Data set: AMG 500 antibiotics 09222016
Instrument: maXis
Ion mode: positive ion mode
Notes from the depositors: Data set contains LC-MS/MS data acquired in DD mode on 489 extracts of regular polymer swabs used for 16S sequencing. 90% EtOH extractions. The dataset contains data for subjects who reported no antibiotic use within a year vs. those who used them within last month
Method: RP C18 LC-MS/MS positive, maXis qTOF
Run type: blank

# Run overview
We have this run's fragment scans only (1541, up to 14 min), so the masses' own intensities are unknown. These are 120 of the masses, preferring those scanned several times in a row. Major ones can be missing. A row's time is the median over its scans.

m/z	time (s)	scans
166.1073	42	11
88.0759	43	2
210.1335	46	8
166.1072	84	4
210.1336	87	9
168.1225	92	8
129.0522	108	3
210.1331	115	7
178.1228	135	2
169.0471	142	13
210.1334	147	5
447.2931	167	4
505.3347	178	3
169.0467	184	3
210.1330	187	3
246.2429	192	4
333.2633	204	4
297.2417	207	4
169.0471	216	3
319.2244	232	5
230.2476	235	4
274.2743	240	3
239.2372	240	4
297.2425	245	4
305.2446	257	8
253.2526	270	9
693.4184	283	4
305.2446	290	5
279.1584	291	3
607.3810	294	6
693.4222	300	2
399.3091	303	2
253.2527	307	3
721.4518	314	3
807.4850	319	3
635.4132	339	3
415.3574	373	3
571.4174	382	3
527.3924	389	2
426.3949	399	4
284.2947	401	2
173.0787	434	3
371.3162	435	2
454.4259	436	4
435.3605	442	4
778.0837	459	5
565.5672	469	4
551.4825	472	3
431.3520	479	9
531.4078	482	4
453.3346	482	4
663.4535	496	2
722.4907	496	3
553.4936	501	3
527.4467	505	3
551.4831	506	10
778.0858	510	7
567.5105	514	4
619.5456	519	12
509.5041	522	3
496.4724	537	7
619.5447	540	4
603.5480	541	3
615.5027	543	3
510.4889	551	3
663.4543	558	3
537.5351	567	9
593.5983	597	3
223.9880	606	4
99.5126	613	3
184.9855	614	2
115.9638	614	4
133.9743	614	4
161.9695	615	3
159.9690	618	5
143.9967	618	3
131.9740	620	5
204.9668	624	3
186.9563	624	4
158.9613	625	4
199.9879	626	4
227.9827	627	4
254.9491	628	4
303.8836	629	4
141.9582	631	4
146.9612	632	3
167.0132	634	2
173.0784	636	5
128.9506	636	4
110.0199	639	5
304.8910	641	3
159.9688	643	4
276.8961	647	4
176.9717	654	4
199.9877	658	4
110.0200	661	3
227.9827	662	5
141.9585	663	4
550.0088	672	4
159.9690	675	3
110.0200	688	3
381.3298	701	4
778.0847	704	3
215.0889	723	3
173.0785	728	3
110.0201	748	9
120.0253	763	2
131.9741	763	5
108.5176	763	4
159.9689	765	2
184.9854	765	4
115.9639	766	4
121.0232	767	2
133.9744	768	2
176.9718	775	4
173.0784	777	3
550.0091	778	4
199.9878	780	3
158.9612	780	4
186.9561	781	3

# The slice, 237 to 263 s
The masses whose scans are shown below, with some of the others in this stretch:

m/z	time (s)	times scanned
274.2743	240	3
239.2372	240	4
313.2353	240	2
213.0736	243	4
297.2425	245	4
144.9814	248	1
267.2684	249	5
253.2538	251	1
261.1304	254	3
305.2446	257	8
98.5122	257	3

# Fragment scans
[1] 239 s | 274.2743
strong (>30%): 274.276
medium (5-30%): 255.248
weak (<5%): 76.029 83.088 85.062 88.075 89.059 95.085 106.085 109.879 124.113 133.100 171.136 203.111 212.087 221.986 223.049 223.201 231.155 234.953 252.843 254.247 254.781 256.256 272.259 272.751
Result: Best ion formula, uncertain: C16H36NO2+.

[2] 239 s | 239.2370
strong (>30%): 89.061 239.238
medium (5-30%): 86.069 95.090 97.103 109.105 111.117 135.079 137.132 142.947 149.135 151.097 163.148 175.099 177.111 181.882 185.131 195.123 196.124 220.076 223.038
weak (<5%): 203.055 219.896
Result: Best ion formula, uncertain: C16H31O+. Some main peaks are unassigned, so the spectrum may be mixed.

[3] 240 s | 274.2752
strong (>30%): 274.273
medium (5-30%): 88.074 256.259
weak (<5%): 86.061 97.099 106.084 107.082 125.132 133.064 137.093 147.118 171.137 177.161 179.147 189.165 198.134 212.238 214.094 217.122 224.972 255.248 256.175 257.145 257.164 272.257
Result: Composition C16H36NO2+; not identified further. A better scan would help confirm this.

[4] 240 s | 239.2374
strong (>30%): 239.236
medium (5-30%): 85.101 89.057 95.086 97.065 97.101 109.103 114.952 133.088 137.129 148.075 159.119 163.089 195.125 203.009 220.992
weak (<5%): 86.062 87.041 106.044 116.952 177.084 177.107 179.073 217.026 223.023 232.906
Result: Ion C16H31O+, likely [M+H]+ of C16H30O; structure open.

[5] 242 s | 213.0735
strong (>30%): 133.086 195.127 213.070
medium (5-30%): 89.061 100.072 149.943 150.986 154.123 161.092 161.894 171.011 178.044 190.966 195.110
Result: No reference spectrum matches. No confident formula. Fragments with one fitting formula: 133.086 C6H13O3+.

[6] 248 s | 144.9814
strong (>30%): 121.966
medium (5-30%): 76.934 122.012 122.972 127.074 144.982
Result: Best ion formula, uncertain: C2H7ClO3P+. Some main peaks are unassigned, so the spectrum may be mixed.

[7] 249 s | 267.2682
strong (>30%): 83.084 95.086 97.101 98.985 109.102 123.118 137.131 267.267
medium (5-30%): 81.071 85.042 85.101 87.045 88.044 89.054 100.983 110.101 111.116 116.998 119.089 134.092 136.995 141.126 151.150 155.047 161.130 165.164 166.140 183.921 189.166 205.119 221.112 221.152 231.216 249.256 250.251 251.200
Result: Composition C18H35O+; not identified further.
Peaks: 267.267: precursor; 249.256: C18H33+ (H2O lost); 165.164: C12H21+ (C6H14O lost); 141.126: C9H17O+ (C9H18 lost); 123.118: C9H15+ (C9H20O lost); 111.116: C8H15+ (C10H20O lost); 109.102: C8H13+ (C10H22O lost); 97.101: C7H13+ (C11H22O lost); 95.086: C7H11+ (C11H24O lost); 85.101: C6H13+ (C12H22O lost); 81.071: C6H9+ (C12H26O lost)

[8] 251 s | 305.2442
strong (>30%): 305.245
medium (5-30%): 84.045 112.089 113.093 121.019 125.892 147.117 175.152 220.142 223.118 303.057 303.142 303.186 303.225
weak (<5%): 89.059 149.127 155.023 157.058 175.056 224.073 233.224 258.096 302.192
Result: Best ion formula, uncertain: C18H34NaO2+. Another ion of the same compound would help confirm this.

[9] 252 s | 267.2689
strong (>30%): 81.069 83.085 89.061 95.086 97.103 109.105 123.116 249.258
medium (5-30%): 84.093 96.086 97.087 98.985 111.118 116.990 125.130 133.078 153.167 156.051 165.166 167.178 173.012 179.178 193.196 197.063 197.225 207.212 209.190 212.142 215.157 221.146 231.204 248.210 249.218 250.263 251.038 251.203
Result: Composition C18H35O+; not identified further.

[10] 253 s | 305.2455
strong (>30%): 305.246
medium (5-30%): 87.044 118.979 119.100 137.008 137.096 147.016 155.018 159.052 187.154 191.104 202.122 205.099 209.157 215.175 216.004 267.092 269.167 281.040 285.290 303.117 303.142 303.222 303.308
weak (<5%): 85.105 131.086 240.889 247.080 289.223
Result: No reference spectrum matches. No confident formula. Fragments with one fitting formula: 87.044 C4H7O2+.

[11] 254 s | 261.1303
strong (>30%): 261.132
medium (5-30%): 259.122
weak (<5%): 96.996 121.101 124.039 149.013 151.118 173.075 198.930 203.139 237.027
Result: Best ion formula, uncertain: C10H22NaO6+. A better scan would help confirm this.

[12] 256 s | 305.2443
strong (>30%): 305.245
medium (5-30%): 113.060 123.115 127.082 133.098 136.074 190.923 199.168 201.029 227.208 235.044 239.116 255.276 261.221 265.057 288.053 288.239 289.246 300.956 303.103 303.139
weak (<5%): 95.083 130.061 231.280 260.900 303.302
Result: Best ion formula, uncertain: C18H34NaO2+. Another ion of the same compound would help confirm this.

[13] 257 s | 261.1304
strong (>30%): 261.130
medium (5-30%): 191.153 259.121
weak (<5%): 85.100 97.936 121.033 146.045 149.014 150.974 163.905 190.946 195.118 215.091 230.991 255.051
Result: Best ion formula, uncertain: C10H22NaO6+. A better scan would help confirm this.

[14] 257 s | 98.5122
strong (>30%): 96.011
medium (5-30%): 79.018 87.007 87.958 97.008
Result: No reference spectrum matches. No confident formula.

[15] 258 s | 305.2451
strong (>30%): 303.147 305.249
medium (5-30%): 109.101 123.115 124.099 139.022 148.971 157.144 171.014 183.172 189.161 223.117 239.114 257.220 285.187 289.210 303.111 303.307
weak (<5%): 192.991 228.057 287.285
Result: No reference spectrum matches. No confident formula. Fragments with one fitting formula: 157.144 C7H17N4+, 109.101 C8H13+.

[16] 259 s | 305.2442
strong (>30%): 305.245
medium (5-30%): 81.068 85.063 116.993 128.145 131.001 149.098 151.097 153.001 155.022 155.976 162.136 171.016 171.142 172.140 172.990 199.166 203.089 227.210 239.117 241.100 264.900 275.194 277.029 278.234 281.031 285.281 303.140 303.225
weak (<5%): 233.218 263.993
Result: Best ion formula, uncertain: C18H34NaO2+. Another ion of the same compound would help confirm this.

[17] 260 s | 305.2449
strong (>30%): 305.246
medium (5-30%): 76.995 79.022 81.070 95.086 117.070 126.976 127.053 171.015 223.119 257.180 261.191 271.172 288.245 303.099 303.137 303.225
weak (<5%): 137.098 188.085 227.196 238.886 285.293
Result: Best ion formula, uncertain: C18H34NaO2+. Another ion of the same compound would help confirm this.

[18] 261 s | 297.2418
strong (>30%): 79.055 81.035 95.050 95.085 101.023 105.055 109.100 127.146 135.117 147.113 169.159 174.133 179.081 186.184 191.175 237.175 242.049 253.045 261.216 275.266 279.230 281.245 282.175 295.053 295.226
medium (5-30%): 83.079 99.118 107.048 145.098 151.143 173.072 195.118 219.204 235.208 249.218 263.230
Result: Composition C18H33O3+; not identified further. A better scan would help confirm this.

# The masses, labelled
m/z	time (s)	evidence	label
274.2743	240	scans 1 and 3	tentatively C16H36NO2+
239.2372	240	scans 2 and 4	probably C16H30O [M+H]+
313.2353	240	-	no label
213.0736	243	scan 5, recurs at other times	no label (perhaps background, or a peak's tail)
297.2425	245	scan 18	probably C18H33O3+
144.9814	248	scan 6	tentatively C2H7ClO3P+ (the spectrum may be mixed)
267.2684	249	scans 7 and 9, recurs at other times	C18H35O+ (perhaps background, or a peak's tail)
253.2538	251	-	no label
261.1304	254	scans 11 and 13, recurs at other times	tentatively C10H22NaO6+ (perhaps background, or a peak's tail)
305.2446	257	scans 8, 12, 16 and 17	tentatively C18H34NaO2+
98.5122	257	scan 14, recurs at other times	no label (perhaps background, or a peak's tail)